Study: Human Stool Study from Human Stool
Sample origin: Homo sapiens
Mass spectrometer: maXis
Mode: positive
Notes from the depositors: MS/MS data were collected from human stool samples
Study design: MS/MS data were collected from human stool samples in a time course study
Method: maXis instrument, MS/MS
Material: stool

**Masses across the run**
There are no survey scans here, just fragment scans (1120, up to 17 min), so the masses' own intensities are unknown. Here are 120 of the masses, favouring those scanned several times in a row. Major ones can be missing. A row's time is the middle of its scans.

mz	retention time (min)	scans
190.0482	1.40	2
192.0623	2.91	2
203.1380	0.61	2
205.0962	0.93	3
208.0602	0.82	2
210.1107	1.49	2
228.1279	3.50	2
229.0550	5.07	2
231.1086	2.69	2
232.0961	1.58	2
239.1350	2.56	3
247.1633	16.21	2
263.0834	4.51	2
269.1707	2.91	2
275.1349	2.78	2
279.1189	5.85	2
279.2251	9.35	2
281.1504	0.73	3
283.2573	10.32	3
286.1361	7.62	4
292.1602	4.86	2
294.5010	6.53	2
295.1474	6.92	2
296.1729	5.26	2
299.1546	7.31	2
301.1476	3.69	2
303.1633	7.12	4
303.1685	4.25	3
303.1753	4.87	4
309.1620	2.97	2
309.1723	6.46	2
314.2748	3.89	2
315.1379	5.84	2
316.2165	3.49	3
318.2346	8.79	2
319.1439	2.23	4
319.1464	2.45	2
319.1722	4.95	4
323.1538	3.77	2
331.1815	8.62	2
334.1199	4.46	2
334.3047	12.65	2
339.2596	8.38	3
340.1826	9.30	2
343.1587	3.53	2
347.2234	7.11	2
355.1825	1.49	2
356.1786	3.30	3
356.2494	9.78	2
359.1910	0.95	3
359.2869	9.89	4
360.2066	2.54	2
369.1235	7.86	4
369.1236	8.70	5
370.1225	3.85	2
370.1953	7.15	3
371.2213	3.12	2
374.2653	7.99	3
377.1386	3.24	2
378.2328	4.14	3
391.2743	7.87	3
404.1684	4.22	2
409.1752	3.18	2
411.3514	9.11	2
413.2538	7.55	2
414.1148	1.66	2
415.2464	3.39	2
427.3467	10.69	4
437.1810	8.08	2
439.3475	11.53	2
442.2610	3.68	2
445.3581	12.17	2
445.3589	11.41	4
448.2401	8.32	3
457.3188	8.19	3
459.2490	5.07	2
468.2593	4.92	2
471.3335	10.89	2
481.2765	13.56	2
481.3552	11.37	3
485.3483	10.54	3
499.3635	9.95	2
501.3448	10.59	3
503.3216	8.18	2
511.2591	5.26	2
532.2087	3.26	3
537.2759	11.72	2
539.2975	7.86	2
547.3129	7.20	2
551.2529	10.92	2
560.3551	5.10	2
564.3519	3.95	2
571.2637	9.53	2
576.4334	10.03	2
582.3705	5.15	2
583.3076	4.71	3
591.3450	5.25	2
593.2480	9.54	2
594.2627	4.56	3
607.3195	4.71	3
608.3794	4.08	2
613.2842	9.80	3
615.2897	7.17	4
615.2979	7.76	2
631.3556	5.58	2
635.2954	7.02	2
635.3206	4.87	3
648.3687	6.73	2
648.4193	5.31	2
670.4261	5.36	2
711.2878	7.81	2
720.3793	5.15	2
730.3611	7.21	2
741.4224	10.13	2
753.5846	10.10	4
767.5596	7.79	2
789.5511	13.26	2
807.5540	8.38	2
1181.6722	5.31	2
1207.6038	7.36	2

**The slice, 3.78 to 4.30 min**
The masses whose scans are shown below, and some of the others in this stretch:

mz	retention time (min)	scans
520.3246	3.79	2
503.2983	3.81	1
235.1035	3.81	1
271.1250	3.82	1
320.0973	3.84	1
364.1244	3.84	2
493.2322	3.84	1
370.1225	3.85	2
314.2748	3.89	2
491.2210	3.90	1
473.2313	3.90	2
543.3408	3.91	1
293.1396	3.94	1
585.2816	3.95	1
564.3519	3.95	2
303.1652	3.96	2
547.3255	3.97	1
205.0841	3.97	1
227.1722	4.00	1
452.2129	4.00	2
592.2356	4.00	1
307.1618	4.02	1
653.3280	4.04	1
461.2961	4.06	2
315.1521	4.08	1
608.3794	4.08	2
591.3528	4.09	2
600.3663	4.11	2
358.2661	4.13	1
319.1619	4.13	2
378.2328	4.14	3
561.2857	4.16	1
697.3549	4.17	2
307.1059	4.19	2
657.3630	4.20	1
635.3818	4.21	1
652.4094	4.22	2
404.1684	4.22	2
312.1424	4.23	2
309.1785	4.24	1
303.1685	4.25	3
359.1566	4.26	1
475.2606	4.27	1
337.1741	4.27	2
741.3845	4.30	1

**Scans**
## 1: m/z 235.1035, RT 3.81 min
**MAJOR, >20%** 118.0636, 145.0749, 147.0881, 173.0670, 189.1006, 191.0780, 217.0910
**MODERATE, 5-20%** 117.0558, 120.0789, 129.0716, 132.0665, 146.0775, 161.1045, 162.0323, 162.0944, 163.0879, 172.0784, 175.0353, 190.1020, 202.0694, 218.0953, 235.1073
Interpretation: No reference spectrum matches. No formula scored well. Mass differences fit C2H2O3 to 161.1045.

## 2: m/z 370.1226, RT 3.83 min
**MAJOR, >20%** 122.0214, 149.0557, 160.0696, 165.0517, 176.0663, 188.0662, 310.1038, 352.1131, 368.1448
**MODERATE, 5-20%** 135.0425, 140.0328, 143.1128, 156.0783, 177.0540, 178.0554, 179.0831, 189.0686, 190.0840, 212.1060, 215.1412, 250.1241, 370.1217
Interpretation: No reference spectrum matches. No formula scored well. Mass differences fit H2O to 352.1131, C2H4O2 to 310.1038.

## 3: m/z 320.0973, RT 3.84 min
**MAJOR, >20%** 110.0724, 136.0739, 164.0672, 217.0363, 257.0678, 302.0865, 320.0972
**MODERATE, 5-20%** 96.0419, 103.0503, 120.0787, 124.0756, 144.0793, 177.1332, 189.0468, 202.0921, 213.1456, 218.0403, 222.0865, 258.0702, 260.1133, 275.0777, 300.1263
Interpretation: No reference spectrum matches. No formula scored well. Mass differences fit H2O to 302.0865, CH3NO to 275.0777.

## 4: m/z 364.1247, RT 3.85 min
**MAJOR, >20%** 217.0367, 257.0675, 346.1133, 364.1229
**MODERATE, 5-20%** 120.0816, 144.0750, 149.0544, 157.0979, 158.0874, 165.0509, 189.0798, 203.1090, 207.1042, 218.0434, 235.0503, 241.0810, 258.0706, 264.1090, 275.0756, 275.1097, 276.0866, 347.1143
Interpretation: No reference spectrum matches. Formula candidates: C15H18N5O6+, score 0.51. If right, neutral C15H17N5O6, [M+H]+. Under C15H18N5O6+: peaks explained: 346.1133 C15H16N5O5+, 275.0756 C12H11N4O4+, 264.1090 C11H14N5O3+, 257.0675 C12H9N4O3+, 241.0810 C10H13N2O5+, 217.0367 C9H5N4O3+, 165.0509 C4H9N2O5+, 157.0979 C7H13N2O2+, 144.0750 C5H10N3O2+, 120.0816 C8H10N+. Mass differences fit H2O to 346.1133.

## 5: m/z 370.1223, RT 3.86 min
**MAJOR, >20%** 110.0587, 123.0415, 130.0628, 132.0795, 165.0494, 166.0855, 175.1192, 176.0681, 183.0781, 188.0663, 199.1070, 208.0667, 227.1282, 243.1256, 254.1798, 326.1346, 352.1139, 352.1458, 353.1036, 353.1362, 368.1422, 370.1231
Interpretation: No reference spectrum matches. No formula scored well. Mass differences fit H2O to 352.1139, CO2 to 326.1346.

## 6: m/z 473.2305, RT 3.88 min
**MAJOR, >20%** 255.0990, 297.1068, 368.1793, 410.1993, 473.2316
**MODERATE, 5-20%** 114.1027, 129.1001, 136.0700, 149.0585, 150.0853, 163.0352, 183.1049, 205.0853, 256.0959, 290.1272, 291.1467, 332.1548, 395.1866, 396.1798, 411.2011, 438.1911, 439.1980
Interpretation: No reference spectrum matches. No formula scored well. Mass differences fit H2O + NH3 to 438.1911, C6H6 to 395.1866.

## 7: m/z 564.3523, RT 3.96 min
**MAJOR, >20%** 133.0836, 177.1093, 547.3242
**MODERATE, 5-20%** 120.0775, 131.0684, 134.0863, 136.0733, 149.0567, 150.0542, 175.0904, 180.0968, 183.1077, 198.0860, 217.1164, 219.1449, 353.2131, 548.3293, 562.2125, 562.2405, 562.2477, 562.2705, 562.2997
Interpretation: Tentative composition C24H54NO13+. A better scan would help confirm this. Some main peaks are unassigned, so the spectrum may be mixed.

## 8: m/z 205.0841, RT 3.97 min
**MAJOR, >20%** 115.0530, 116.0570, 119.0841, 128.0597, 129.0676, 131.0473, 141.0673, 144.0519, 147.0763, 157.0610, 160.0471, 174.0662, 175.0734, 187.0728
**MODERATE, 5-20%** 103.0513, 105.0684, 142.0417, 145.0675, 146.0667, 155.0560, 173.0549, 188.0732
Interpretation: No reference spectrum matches. No formula scored well. Mass differences fit H2O to 187.0728, CH2O to 175.0734, CH2O2 + H2O to 141.0673, C3H2O3 to 119.0841.

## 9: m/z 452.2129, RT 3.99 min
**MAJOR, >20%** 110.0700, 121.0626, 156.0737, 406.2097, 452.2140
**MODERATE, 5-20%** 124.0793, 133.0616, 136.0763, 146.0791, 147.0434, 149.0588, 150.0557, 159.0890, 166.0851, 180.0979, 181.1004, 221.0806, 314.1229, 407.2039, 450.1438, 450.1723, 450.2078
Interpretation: Tentative composition C23H31N3NaO5+. Another ion of the same compound would help confirm this. (p = 0.69).
Annotated peaks: 406.2097 C22H29N3NaO3+ loss of CH2O2; 159.0890 C8H12N2Na+; 156.0737 C4H11N3NaO2+; 150.0557 C8H8NO2+; 136.0763 C8H10NO+

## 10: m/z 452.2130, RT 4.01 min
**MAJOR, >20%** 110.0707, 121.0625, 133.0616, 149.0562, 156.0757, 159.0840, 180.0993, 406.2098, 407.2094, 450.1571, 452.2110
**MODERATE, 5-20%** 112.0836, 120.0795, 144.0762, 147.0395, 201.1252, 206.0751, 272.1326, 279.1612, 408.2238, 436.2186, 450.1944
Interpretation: Tentative composition C23H31N3NaO5+. Another ion of the same compound would help confirm this. (p = 0.75).
Annotated peaks: 452.2110 C23H31N3NaO5+ (precursor); 408.2238 C22H31N3NaO3+ loss of CO2; 406.2098 C22H29N3NaO3+ loss of CH2O2; 279.1612 C16H23O4+; 112.0836 C3H11N3Na+

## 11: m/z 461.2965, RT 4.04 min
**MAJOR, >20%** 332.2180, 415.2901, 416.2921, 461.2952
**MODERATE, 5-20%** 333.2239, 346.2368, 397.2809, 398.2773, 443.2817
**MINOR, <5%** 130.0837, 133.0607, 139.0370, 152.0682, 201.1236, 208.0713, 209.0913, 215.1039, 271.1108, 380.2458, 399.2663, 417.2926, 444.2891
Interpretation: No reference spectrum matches. Formula candidates: C21H41N4O7+, score 0.15. Mass differences fit CH2O2 to 415.2901, CH2O2 + H2O to 397.2809.

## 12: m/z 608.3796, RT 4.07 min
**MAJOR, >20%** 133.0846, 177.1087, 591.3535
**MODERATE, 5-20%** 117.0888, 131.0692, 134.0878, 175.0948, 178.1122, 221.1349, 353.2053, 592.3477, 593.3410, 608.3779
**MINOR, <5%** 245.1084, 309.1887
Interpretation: Likely HO-PEG13-OH, OCCOCCOCCOCCOCCOCCOCCOCCOCCOCCOCCOCCOCCO (C26H54O14, [M+NH4]+). A better scan would help confirm this. (p = 0.73).
Annotated peaks: 592.3477 C25H54NO14+ loss of CH4; 591.3535 C26H55O14+ loss of NH3; 221.1349 C17H17+; 175.0948 C8H15O4+; 133.0846 C6H13O3+; 131.0692 C6H11O3+
Structure candidates for C26H54O14 [M+NH4]+, most likely first: HO-PEG13-OH, OCCOCCOCCOCCOCCOCCOCCOCCOCCOCCOCCOCCOCCO: 0.73; other: 0.27

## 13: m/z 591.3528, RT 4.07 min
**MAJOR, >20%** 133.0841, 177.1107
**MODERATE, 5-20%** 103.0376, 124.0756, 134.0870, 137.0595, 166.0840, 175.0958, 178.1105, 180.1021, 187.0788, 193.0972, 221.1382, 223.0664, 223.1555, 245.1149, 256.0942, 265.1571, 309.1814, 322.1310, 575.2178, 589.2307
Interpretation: Elutes with scan 12, and the two masses fit one molecule, C26H54O14, as [M+NH4]+ there and [M+H]+ here. Likely HO-PEG13-OH, OCCOCCOCCOCCOCCOCCOCCOCCOCCOCCOCCOCCOCCO (C26H54O14, [M+H]+). (p = 0.83).
Annotated peaks: 309.1814 C21H25O2+; 265.1571 C19H21O+; 245.1149 C15H17O3+; 223.1555 C10H23O5+; 221.1382 C10H21O5+; 177.1107 C8H17O4+; 175.0958 C8H15O4+; 137.0595 C8H9O2+; 133.0841 C6H13O3+; 103.0376 C4H7O3+
Structure candidates for C26H54O14 [M+H]+, most likely first: HO-PEG13-OH, OCCOCCOCCOCCOCCOCCOCCOCCOCCOCCOCCOCCOCCO: 0.83; other: 0.17

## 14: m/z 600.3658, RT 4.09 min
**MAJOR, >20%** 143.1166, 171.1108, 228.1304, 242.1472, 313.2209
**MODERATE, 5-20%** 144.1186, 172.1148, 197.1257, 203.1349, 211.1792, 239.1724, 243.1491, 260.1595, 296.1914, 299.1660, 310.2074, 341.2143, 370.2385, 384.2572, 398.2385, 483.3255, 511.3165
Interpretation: Ion C27H50N7O8+, likely [M+H]+ of C27H49N7O8; structure open. (p = 0.91).
Annotated peaks: 511.3165 C25H43N4O7+ loss of C2H7N3O; 483.3255 C23H43N6O5+; 370.2385 C12H32N7O6+; 310.2074 C11H28N5O5+; 296.1914 C10H26N5O5+; 239.1724 C8H23N4O4+; 228.1304 C5H18N5O5+; 197.1257 C5H17N4O4+

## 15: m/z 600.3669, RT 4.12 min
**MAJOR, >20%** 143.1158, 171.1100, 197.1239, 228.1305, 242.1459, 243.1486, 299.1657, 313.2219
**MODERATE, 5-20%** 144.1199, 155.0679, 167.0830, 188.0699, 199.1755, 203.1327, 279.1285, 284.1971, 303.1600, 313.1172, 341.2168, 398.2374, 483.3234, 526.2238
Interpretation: Ion C27H50N7O8+, likely [M+H]+ of C27H49N7O8; structure open. (p = 0.93).
Annotated peaks: 284.1971 C14H26N3O3+; 279.1285 C9H19N4O6+; 242.1459 C6H20N5O5+; 228.1305 C5H18N5O5+; 197.1239 C5H17N4O4+; 167.0830 C8H11N2O2+

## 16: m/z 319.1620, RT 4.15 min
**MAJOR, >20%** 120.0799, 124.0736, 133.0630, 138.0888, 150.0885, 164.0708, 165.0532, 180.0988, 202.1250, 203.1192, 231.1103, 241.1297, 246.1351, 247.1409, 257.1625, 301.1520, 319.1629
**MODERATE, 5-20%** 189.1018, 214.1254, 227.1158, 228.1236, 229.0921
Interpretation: Tentative composition C17H23N2O4+. A better scan would help confirm this. (p = 0.59).
Annotated peaks: 319.1629 C17H23N2O4+ (precursor); 301.1520 C17H21N2O3+ loss of H2O; 231.1103 C13H15N2O2+ loss of C4H8O2; 228.1236 C11H18NO4+ loss of C6H5N; 203.1192 C12H15N2O+; 202.1250 C13H16NO+; 189.1018 C11H13N2O+; 165.0532 C9H9O3+; 164.0708 C9H10NO2+; 133.0630 C9H9O+; 120.0799 C8H10N+

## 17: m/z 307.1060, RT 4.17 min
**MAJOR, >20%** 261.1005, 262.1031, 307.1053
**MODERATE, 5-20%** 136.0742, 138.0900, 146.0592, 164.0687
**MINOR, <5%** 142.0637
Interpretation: Ion C18H15N2O3+, likely [M+H]+ of C18H14N2O3; structure open. (p = 0.90).
Annotated peaks: 307.1053 C18H15N2O3+ (precursor); 261.1005 C17H13N2O+ loss of CH2O2; 146.0592 C9H8NO+; 142.0637 C10H8N+; 136.0742 C8H10NO+

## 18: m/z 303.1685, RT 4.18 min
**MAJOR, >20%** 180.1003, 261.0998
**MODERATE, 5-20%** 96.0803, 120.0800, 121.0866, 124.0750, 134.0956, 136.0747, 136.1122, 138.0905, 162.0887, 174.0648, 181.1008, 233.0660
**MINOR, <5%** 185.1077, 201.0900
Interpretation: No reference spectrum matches. Formula candidates: C17H23N2O3+, score 0.11.

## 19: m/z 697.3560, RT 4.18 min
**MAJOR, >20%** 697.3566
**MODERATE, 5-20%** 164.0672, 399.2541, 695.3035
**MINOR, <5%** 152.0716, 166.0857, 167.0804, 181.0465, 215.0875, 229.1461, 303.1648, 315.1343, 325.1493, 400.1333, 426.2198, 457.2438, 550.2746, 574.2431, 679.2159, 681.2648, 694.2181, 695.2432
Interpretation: Ion C30H58NaO16+, likely [M+Na]+ of C30H58O16; structure open. Another ion of the same compound would help confirm this. (p = 0.74).
Annotated peaks: 697.3566 C30H58NaO16+ (precursor); 457.2438 C21H38NaO9+; 325.1493 C13H25O9+; 229.1461 C12H21O4+; 181.0465 C7H10NaO4+

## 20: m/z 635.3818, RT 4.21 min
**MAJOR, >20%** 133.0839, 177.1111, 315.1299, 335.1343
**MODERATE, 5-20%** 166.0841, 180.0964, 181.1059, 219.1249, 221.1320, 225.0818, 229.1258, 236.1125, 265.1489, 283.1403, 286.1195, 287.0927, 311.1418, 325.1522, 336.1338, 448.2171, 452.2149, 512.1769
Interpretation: Tentatively HO-PEG14-OH, OCCOCCOCCOCCOCCOCCOCCOCCOCCOCCOCCOCCOCCOCCO or a related isomer (C28H58O15, [M+H]+). (p = 0.57).
Annotated peaks: 335.1343 C14H23O9+; 325.1522 C13H25O9+; 315.1299 C11H23O10+; 311.1418 C23H19O+; 287.0927 C16H15O5+; 283.1403 C11H23O8+; 221.1320 C17H17+; 219.1249 C10H19O5+; 181.1059 C7H17O5+; 177.1111 C8H17O4+
Structure candidates for C28H58O15 [M+H]+, most likely first: HO-PEG14-OH, OCCOCCOCCOCCOCCOCCOCCOCCOCCOCCOCCOCCOCCOCCO: 0.45; other: 0.55

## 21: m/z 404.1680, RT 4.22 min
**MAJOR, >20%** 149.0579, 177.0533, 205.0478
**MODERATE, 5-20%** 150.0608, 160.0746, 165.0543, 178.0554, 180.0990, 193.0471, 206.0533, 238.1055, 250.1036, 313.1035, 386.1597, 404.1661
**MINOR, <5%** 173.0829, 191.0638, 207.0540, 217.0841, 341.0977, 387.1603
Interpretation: Composition C21H26NO7+; not identified further. (p = 0.99).
Annotated peaks: 404.1661 C21H26NO7+ (precursor); 386.1597 C21H24NO6+ loss of H2O; 313.1035 C18H17O5+ loss of C3H9NO2; 238.1055 C12H16NO4+; 217.0841 C13H13O3+; 205.0478 C11H9O4+; 177.0533 C10H9O3+; 165.0543 C9H9O3+; 160.0746 C10H10NO+; 149.0579 C9H9O2+

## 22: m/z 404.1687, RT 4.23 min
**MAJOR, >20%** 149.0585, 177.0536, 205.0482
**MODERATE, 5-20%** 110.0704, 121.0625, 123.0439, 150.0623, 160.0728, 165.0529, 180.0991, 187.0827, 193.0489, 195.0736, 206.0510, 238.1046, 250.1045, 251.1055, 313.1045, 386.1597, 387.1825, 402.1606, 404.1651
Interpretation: Composition C21H26NO7+; not identified further. (p = 0.99).
Annotated peaks: 386.1597 C21H24NO6+ loss of H2O; 313.1045 C18H17O5+ loss of C3H9NO2; 205.0482 C11H9O4+; 193.0489 C10H9O4+; 177.0536 C10H9O3+; 165.0529 C9H9O3+; 149.0585 C9H9O2+; 123.0439 C7H7O2+

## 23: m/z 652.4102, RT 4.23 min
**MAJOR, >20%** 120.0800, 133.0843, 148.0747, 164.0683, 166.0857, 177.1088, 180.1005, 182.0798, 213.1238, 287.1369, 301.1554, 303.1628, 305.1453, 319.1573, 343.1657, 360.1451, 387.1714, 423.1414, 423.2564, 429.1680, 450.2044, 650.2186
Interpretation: Appears at about the same time as scan 20, and the two masses fit one molecule, C28H58O15, as [M+H]+ there and [M+NH4]+ here. So this ion is probably C28H62NO15+.
Annotated peaks: 343.1657 C24H23O2+; 301.1554 C22H21O+; 182.0798 C9H12NO3+; 180.1005 C10H14NO2+; 166.0857 C9H12NO2+; 133.0843 C6H13O3+

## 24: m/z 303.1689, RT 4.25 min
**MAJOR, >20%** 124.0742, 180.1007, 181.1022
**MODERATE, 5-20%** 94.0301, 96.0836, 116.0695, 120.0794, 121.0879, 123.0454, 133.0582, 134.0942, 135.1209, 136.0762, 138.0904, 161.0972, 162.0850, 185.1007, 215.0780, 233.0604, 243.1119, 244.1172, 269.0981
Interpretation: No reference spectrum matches. Formula candidates: C17H23N2O3+, score 0.43. Small ions: 116.0695 C5H10NO2+.

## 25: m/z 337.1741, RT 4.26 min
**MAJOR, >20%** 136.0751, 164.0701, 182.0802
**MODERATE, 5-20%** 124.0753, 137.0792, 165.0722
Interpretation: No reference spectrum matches. Formula candidates: C17H25N2O5+, score 0.21.

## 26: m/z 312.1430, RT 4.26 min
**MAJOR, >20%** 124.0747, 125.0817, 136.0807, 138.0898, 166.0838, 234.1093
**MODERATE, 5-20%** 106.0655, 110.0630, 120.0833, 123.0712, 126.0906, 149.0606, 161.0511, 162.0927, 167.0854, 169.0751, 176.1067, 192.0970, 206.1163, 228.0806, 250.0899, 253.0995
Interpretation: Likely O=C(O)C(Cc1c[nH]c2ccccc12)NCc1ccccc1O or a close isomer (C18H18N2O3, [M+H]+). The selected precursor is its M+1 isotope peak. (p = 0.76)

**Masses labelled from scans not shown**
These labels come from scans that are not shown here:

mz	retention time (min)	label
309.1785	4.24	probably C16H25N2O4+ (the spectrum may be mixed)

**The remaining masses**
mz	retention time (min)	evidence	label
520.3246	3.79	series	probably an ethoxylated polymer, one of a series with steps of C2H4O
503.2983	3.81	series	probably an ethoxylated polymer, one of a series with steps of C2H4O
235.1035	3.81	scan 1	not assigned
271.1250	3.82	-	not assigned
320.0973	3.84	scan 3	not assigned
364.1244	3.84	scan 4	not assigned
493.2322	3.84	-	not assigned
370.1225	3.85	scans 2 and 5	not assigned
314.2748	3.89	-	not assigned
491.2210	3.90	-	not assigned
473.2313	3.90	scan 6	not assigned
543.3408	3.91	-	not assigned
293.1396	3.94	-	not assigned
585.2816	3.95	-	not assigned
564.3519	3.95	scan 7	tentatively C24H54NO13+ (the spectrum may be mixed), in a PEG-type series, so probably a contaminant
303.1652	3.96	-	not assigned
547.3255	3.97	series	probably an ethoxylated polymer, one of a series with steps of C2H4O
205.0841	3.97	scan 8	not assigned
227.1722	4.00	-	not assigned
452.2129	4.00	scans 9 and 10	tentatively C23H31N3NaO5+
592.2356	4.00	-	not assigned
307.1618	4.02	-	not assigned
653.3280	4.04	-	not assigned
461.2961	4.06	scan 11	not assigned
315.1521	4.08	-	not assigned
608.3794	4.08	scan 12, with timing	probably [M+NH4]+ of the molecule that gives 591.3528 (likely HO-PEG13-OH), usually a lab contaminant
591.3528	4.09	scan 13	likely HO-PEG13-OH, C26H54O14 [M+H]+, usually a lab contaminant
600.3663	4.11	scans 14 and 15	probably C27H49N7O8 [M+H]+
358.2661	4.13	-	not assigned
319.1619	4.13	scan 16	tentatively C17H23N2O4+
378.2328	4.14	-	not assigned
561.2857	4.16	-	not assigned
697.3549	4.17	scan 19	probably C30H58O16 [M+Na]+
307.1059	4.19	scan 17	probably C18H14N2O3 [M+H]+
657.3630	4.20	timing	probably [M+Na]+ of the molecule that gives 635.3818 (tentatively HO-PEG14-OH or an isomer), usually a lab contaminant
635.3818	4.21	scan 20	tentatively HO-PEG14-OH or an isomer, C28H58O15 [M+H]+, usually a lab contaminant
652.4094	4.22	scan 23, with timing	probably [M+NH4]+ of the molecule that gives 635.3818 (tentatively HO-PEG14-OH or an isomer), usually a lab contaminant
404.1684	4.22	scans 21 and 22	C21H26NO7+
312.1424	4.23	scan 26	perhaps an isotope peak of C18H19N2O3+
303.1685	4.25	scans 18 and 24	not assigned
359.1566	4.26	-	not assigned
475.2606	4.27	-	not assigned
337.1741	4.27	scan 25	not assigned
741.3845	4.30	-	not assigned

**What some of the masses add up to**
- At 4.09 min, 2 masses probably come from one molecule, likely HO-PEG13-OH (C26H54O14), usually a lab contaminant: 591.3528 [M+H]+ and 608.3794 [M+NH4]+.
- At 4.21 min, 3 masses probably come from one molecule, tentatively HO-PEG14-OH or an isomer (C28H58O15), usually a lab contaminant: 635.3818 [M+H]+, 657.3630 [M+Na]+ and 652.4094 [M+NH4]+.